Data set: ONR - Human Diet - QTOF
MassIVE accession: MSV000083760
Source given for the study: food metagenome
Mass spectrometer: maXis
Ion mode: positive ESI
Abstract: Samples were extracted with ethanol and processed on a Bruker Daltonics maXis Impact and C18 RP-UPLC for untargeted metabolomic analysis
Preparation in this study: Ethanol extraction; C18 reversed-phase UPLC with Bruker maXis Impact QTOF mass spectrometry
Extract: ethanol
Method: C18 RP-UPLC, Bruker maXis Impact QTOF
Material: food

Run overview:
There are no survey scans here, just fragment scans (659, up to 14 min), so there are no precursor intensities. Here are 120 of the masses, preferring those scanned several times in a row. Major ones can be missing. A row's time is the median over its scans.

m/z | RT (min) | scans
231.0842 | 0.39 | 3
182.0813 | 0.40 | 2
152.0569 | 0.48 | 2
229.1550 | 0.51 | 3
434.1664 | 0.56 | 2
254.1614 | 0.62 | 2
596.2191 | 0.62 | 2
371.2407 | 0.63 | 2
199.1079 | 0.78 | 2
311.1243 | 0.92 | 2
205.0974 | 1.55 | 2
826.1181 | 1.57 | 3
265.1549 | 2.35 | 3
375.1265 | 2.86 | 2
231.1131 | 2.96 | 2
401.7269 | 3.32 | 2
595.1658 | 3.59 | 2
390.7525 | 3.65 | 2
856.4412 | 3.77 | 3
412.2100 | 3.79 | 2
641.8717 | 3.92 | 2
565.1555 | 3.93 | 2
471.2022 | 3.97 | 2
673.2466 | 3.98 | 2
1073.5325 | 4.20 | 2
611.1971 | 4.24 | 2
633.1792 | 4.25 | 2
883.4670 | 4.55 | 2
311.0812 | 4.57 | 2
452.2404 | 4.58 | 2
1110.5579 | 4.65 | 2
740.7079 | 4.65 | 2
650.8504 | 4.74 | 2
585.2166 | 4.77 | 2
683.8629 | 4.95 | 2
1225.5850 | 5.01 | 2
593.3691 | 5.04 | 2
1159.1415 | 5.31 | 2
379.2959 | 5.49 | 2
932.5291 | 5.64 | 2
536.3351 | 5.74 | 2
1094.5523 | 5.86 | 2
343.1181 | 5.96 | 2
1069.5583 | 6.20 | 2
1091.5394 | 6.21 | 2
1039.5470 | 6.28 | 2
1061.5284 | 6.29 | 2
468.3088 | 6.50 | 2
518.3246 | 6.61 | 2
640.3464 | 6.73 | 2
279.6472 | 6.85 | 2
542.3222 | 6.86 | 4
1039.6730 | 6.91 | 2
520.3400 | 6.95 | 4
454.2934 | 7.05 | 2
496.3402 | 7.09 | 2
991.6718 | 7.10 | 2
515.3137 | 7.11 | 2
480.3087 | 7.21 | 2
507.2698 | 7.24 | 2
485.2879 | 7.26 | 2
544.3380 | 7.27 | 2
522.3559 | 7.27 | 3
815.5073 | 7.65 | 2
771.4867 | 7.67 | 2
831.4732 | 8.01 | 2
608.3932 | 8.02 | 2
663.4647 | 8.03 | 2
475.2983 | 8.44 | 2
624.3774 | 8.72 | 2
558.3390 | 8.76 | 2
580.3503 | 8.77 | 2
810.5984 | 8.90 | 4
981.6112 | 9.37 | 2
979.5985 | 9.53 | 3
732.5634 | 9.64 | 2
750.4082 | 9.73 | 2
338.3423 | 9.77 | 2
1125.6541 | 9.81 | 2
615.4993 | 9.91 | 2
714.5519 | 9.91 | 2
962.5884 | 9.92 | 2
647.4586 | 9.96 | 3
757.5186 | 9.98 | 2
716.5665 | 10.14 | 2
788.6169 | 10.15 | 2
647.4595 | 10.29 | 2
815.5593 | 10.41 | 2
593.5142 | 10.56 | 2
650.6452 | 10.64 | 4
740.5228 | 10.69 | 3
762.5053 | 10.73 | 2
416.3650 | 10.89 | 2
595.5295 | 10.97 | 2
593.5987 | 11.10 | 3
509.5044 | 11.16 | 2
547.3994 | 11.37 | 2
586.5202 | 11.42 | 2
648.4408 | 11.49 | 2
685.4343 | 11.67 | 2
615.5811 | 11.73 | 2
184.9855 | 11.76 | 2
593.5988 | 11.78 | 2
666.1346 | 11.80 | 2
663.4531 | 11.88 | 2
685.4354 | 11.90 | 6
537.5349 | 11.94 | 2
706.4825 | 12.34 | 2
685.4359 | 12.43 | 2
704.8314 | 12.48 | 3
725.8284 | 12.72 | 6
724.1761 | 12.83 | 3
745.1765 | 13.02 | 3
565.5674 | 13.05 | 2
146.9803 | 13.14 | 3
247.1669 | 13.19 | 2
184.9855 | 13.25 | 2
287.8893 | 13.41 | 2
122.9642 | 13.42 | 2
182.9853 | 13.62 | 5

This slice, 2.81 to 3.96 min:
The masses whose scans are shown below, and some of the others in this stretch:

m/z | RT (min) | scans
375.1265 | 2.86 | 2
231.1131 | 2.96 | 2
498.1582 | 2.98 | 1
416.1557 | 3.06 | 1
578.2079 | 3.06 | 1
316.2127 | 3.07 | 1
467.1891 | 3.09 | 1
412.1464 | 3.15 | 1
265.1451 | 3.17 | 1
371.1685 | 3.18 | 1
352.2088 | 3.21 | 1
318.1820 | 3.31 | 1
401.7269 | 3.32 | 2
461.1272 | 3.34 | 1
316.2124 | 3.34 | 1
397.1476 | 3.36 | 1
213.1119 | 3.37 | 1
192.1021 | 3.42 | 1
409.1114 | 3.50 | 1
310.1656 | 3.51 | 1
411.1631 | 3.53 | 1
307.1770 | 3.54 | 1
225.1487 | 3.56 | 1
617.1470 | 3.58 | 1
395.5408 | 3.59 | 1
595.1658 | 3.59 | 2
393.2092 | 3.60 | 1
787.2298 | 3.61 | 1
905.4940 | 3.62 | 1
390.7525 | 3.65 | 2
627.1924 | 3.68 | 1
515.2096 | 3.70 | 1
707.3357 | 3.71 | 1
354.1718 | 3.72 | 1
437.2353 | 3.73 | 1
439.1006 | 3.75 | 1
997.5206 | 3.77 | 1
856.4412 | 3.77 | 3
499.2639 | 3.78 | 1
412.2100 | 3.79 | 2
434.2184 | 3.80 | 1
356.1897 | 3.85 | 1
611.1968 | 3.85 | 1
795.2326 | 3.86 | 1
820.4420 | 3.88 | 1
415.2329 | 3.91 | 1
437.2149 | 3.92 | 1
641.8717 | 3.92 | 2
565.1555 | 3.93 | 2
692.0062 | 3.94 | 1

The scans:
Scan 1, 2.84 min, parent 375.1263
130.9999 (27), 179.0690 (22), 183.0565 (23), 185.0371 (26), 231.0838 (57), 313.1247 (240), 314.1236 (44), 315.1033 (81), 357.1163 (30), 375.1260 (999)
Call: Ion formula probably C14H24NaO10+. This scan alone may not settle the call.

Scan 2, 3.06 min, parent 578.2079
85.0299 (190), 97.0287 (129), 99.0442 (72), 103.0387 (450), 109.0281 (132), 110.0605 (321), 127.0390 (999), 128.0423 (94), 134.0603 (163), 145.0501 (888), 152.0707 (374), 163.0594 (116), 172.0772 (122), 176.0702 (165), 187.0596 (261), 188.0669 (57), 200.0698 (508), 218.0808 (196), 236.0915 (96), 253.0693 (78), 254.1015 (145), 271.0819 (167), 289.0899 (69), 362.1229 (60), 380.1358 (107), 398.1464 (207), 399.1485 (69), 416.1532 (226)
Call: C24H36NO15+; most likely C24H35NO15 as [M+H]+. No structure assigned. Confidence 0.89. Likely class: Saccharolipids.
Assigned peaks:
- 398.1464: C18H24NO9+
- 380.1358: C18H22NO8+
- 271.0819: C12H15O7+
- 236.0915: C12H14NO4+
- 218.0808: C12H12NO3+
- 187.0596: C8H11O5+
- 176.0702: C10H10NO2+
- 163.0594: C6H11O5+
- 152.0707: C8H10NO2+
- 145.0501: C6H9O4+
- 134.0603: C8H8NO+
- 127.0390: C6H7O3+
- 110.0605: C6H8NO+
- 109.0281: C6H5O2+
- 103.0387: C4H7O3+
- 99.0442: C5H7O2+
- 97.0287: C5H5O2+

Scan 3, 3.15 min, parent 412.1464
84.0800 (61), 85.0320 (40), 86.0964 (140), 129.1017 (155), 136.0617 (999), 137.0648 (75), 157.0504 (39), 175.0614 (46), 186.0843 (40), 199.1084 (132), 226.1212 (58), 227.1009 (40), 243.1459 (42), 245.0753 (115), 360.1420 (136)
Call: Small ions: 136.0617 C5H6N5+, 86.0964 C5H12N+.

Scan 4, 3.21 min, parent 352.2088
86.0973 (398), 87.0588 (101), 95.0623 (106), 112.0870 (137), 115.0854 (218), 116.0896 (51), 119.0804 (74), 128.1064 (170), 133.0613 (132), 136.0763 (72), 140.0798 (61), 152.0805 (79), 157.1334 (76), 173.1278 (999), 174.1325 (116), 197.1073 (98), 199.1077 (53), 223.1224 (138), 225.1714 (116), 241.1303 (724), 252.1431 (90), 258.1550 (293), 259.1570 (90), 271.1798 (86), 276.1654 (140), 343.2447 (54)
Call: Small ions: 157.1334 C8H17N2O+, 136.0763 C8H10NO+, 112.0870 C5H10N3+.

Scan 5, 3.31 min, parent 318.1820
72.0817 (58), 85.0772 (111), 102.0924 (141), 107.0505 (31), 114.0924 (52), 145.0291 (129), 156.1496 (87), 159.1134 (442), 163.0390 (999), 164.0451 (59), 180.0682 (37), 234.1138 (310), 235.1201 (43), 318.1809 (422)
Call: Small ions: 159.1134 C7H15N2O2+, 156.1496 C8H18N3+.

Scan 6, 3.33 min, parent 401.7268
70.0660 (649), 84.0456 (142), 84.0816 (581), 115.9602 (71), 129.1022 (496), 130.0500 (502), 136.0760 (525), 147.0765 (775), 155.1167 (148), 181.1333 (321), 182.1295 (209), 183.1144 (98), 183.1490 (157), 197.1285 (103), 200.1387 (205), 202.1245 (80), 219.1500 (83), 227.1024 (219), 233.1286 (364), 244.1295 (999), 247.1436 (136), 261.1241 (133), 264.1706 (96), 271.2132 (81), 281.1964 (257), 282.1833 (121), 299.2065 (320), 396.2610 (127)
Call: Small ions: 147.0765 C5H11N2O3+, 136.0760 C8H10NO+, 130.0500 C5H8NO3+, 129.1022 C6H13N2O+.

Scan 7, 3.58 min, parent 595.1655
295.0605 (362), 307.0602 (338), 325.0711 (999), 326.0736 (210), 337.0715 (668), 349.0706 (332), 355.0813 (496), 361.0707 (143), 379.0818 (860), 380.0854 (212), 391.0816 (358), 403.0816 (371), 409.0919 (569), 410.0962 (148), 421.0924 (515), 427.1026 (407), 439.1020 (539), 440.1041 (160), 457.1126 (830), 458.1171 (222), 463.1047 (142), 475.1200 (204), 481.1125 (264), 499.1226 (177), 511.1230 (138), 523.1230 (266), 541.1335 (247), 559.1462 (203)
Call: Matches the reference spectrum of Vicenin 2. Formula C27H30O15, ion [M+H]+, structure O=c1cc(-c2ccc(O)cc2)oc2c(C3OC(CO)C(O)C(O)C3O)c(O)c(C3OC(CO)C(O)C(O)C3O)c(O)c12. The spectrum does not separate it from 5,7-dihydroxy-3-(4-hydroxyphenyl)-6,8-bis[3,4,5-trihydroxy-6-(hydroxymethyl)oxan-2-yl]chromen-4-one (O=c1c(-c2ccc(O)cc2)coc2c(C3OC(CO)C(O)C(O)C3O)c(O)c(C3OC(CO)C(O)C(O)C3O)c(O)c12). Class: Phenylpropanoids and polyketides > Flavonoids.
Assigned peaks:
- 559.1462: C27H27O13+
- 541.1335: C27H25O12+
- 523.1230: C27H23O11+
- 511.1230: C26H23O11+
- 499.1226: C25H23O11+
- 481.1125: C25H21O10+
- 457.1126: C23H21O10+
- 427.1026: C22H19O9+
- 355.0813: C19H15O7+
- 337.0715: C19H13O6+
- 325.0711: C18H13O6+
- 307.0602: C18H11O5+
- 295.0605: C17H11O5+

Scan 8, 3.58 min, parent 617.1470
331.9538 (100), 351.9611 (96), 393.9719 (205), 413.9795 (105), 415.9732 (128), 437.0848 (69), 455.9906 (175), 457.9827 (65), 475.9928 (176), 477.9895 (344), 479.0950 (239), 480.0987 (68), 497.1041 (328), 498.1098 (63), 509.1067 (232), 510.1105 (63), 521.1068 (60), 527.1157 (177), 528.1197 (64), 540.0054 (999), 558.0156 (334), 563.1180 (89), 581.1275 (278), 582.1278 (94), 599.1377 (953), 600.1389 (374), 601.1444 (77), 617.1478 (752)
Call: Appears at about the same time as scan 7, and together they fit one molecule, C27H30O15, as [M+H]+ there and [M+Na]+ here. So this ion is probably C27H30NaO15+.

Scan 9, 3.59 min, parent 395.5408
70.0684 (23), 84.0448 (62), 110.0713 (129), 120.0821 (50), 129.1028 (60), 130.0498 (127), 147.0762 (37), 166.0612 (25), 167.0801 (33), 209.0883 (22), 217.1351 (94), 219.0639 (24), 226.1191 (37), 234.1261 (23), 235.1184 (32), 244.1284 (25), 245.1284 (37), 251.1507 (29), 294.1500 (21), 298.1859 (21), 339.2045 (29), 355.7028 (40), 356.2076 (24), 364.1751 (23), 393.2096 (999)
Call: Small ions: 130.0498 C5H8NO3+, 129.1028 C6H13N2O+, 110.0713 C5H8N3+, 84.0448 C4H6NO+.

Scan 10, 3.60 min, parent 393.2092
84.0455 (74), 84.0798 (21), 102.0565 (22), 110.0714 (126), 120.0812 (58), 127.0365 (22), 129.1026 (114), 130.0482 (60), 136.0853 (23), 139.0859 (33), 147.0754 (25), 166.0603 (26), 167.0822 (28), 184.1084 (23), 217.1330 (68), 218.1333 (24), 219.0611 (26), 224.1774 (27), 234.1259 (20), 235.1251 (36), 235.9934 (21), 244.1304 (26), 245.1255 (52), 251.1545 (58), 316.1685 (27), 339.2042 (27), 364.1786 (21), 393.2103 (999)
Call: Small ions: 167.0822 C8H11N2O2+, 129.1026 C6H13N2O+, 120.0812 C8H10N+, 110.0714 C5H8N3+.

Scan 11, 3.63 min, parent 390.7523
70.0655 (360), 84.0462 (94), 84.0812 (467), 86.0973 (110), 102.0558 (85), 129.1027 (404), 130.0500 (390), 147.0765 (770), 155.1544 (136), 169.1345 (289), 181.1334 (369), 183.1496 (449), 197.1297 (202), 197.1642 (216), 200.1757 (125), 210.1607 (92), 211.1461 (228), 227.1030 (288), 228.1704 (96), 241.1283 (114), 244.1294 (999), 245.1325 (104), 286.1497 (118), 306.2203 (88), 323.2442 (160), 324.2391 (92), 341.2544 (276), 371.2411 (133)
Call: Small ions: 155.1544 C9H19N2+, 147.0765 C5H11N2O3+, 130.0500 C5H8NO3+, 129.1027 C6H13N2O+, 84.0812 C5H10N+, 70.0655 C4H8N+.

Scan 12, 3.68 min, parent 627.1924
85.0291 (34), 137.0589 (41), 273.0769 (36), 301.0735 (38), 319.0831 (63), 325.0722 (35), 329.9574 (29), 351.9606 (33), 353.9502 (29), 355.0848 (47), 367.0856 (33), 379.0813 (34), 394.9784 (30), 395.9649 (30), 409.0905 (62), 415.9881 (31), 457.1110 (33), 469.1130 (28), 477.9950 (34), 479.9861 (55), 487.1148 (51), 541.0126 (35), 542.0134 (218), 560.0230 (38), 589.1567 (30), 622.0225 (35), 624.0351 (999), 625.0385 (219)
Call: The ion is C28H35O16+. This scan alone may not settle the call. Much of the strong signal is not assigned to this ion.

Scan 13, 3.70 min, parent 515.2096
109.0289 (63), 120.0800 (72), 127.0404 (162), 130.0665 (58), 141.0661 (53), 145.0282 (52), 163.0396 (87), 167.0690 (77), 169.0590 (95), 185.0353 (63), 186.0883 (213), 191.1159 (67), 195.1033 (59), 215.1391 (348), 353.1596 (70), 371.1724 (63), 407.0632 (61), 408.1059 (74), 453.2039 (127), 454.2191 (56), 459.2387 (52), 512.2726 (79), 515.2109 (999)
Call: Small ions: 141.0661 C6H9N2O2+, 109.0289 C6H5O2+.

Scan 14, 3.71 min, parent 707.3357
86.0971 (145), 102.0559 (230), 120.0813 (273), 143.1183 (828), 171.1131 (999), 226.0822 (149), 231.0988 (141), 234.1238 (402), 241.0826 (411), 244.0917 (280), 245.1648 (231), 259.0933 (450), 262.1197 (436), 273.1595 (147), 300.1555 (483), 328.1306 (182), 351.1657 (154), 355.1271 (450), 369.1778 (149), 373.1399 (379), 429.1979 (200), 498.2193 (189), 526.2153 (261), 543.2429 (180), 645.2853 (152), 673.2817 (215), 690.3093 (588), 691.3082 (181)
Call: Mass differences fit NH3 to 690.3093. Candidate ion formulas, none certain: C30H51N4O15+ 0.60. Assuming C30H51N4O15+: fragments: 690.3093 C30H48N3O15+, 526.2153 C21H36NO14+, 498.2193 C20H36NO13+, 373.1399 C19H21N2O6+, 369.1778 C16H25N4O6+, 328.1306 C17H18N3O4+, 300.1555 C13H22N3O5+, 273.1595 C16H21N2O2+, 262.1197 C13H16N3O3+, 259.0933 C10H15N2O6+, 245.1648 C15H21N2O+, 241.0826 C10H13N2O5+, 234.1238 C12H16N3O2+, 231.0988 C9H15N2O5+, 226.0822 C9H12N3O4+, 171.1131 C8H15N2O2+, 143.1183 C7H15N2O+, 120.0813 C8H10N+, 102.0559 C4H8NO2+, 86.0971 C5H12N+.

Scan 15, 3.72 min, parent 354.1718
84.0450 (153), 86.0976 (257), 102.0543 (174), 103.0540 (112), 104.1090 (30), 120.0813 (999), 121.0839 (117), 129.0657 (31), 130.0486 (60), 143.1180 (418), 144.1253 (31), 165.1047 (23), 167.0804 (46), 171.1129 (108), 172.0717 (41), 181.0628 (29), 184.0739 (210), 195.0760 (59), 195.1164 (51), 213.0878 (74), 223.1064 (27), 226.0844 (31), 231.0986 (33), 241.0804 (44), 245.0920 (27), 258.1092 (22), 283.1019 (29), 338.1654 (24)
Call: Small ions: 143.1180 C7H15N2O+, 120.0813 C8H10N+, 103.0540 C8H7+, 84.0450 C4H6NO+.

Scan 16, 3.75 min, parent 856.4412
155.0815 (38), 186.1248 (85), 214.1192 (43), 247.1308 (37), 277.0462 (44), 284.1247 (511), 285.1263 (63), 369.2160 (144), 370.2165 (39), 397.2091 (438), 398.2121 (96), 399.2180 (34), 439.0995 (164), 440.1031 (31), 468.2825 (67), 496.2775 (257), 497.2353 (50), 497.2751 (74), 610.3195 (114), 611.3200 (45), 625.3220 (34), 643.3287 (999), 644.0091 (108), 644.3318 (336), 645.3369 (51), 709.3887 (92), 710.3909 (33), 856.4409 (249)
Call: C37H62N9O14+; most likely C37H61N9O14 as [M+H]+. No structure assigned. Confidence 0.84. Likely class: Carboxylic acids and derivatives.
Assigned peaks:
- 856.4409: precursor
- 369.2160: C18H25N8O+
- 284.1247: C12H18N3O5+
- 277.0462: C12H9N2O6+
- 214.1192: C9H16N3O3+
- 186.1248: C8H16N3O2+
Ranked candidates for C37H61N9O14 [M+H]+:
- 7% CCC(C)C(NC(=O)C(CCC(=O)O)NC(=O)CNC(=O)C1CCCN1C(=O)C(NC(=O)C(N)CC(N)=O)C(C)C)C(=O)NC(C(=O)NC(CCC(=O)O)C(=O)O)C(C)C (in silico)
- 4% CC(C)CC(NC(=O)C(CCC(=O)O)NC(=O)CNC(=O)C1CCCN1C(=O)C(NC(=O)C(N)CC(N)=O)C(C)C)C(=O)NC(C(=O)NC(CCC(=O)O)C(=O)O)C(C)C (in silico)
- 89% not listed

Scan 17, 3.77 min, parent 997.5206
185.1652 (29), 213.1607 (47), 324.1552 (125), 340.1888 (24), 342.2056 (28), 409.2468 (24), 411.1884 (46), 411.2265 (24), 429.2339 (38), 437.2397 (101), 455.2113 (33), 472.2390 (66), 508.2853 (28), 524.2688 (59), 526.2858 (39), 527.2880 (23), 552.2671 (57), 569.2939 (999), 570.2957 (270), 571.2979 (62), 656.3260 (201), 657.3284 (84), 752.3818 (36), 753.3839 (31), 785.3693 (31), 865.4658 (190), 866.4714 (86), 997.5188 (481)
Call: Ion formula probably C42H74N10NaO16+. This ion alone may not settle the call. Confidence 0.56.
Assigned peaks:
- 997.5188: precursor
- 213.1607: C11H21N2O2+

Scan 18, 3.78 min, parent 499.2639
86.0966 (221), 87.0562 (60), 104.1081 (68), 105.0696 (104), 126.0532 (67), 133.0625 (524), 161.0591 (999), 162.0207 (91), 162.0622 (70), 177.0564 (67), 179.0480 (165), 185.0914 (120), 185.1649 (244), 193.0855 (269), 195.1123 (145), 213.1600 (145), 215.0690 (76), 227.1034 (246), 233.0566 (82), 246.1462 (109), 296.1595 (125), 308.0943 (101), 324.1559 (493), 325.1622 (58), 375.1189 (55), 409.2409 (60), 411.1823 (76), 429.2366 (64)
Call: Small ions: 105.0696 C8H9+, 86.0966 C5H12N+.

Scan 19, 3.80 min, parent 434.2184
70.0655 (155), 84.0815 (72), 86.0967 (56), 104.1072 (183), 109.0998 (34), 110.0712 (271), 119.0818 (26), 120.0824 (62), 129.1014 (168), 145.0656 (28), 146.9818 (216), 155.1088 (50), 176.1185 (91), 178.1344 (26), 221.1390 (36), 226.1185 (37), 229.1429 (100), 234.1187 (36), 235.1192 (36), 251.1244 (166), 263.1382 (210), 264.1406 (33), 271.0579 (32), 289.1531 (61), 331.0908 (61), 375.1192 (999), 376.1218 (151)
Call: Small ions: 110.0712 C5H8N3+, 104.1072 C5H14NO+, 86.0967 C5H12N+, 70.0655 C4H8N+.

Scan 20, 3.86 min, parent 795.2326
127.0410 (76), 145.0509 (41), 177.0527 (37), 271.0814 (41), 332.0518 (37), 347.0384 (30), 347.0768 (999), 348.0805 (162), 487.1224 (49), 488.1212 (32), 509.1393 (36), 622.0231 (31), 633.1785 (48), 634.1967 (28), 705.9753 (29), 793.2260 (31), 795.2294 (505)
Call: Ion formula probably C34H44NaO20+. Confidence 0.68.
Assigned peaks:
- 633.1785: C28H34NaO15+
- 487.1224: C22H24NaO11+
- 347.0768: C17H15O8+
- 271.0814: C12H15O7+

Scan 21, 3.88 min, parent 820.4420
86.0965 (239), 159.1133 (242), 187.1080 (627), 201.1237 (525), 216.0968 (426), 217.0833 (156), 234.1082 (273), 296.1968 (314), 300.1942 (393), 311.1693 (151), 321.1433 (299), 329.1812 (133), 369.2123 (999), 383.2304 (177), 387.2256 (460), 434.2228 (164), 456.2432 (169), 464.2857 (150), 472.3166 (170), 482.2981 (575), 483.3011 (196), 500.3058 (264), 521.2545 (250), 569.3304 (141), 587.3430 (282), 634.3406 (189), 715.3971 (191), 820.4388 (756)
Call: Small ions: 159.1133 C7H15N2O2+, 86.0965 C5H12N+.

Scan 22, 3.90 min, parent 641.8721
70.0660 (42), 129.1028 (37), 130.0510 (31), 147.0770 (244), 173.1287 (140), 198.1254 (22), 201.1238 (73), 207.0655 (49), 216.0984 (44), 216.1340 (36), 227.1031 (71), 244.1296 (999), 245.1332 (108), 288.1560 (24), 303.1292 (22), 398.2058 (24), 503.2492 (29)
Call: Small ions: 173.1287 C8H17N2O2+, 147.0770 C5H11N2O3+.

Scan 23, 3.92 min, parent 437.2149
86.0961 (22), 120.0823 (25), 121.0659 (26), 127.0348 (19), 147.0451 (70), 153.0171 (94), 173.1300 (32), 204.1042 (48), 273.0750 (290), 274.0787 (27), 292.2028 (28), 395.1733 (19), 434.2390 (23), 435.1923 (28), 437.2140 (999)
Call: The ion is C21H34NaO8+. This ion alone may not settle the call.

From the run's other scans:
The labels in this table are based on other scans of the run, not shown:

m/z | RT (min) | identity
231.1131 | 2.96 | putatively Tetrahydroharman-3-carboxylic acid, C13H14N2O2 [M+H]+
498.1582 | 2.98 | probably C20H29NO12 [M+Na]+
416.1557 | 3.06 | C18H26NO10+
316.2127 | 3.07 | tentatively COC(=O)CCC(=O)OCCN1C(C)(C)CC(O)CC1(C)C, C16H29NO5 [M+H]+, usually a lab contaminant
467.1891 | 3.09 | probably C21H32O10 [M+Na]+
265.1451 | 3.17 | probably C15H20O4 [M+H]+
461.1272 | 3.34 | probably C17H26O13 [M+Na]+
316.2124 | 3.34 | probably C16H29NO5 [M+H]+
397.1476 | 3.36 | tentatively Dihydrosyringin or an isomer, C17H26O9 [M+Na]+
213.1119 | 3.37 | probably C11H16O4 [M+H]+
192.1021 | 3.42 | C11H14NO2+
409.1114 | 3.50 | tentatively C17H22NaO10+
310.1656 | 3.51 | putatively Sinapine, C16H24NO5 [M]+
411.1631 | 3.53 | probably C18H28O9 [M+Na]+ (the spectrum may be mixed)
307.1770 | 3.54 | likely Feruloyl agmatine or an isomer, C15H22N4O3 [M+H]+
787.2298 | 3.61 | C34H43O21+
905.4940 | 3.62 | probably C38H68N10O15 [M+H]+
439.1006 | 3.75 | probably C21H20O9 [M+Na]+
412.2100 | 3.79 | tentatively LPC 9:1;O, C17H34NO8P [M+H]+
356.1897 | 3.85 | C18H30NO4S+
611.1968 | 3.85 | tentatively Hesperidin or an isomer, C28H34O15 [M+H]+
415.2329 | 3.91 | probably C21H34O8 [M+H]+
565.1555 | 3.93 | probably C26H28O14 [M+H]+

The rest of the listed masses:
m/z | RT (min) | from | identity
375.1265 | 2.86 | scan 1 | tentatively C14H24NaO10+
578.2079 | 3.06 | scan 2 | probably C24H35NO15 [M+H]+
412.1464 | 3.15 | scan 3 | not assigned
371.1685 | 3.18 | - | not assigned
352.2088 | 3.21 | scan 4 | not assigned
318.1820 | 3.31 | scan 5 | not assigned
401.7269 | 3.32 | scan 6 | not assigned
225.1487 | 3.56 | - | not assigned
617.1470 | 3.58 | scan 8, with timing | probably [M+Na]+ of the molecule that gives 595.1658 (putatively Vicenin 2 or an isomer)
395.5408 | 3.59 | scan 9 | not assigned
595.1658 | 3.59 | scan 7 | putatively Vicenin 2 or an isomer, C27H30O15 [M+H]+
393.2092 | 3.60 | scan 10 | not assigned
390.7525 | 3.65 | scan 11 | not assigned
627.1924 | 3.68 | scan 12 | probably C28H35O16+ (the spectrum may be mixed)
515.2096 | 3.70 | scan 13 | not assigned
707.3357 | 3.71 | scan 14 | not assigned
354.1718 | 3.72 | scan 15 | not assigned
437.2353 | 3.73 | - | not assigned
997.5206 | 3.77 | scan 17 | tentatively C42H74N10NaO16+
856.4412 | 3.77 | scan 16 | probably C37H61N9O14 [M+H]+
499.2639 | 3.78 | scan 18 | not assigned
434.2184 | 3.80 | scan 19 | not assigned
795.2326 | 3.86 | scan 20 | tentatively C34H44NaO20+
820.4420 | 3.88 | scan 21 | not assigned
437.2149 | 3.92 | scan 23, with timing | probably [M+Na]+ of the molecule that gives 415.2329 (C21H34O8)
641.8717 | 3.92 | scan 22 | not assigned
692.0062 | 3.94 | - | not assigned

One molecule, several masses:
- At 3.59 min, 2 masses probably come from one molecule, putatively Vicenin 2 or an isomer (C27H30O15): 595.1658 [M+H]+ and 617.1470 [M+Na]+.
- At 3.91 min, 2 masses probably come from one molecule, C21H34O8: 415.2329 [M+H]+ and 437.2149 [M+Na]+.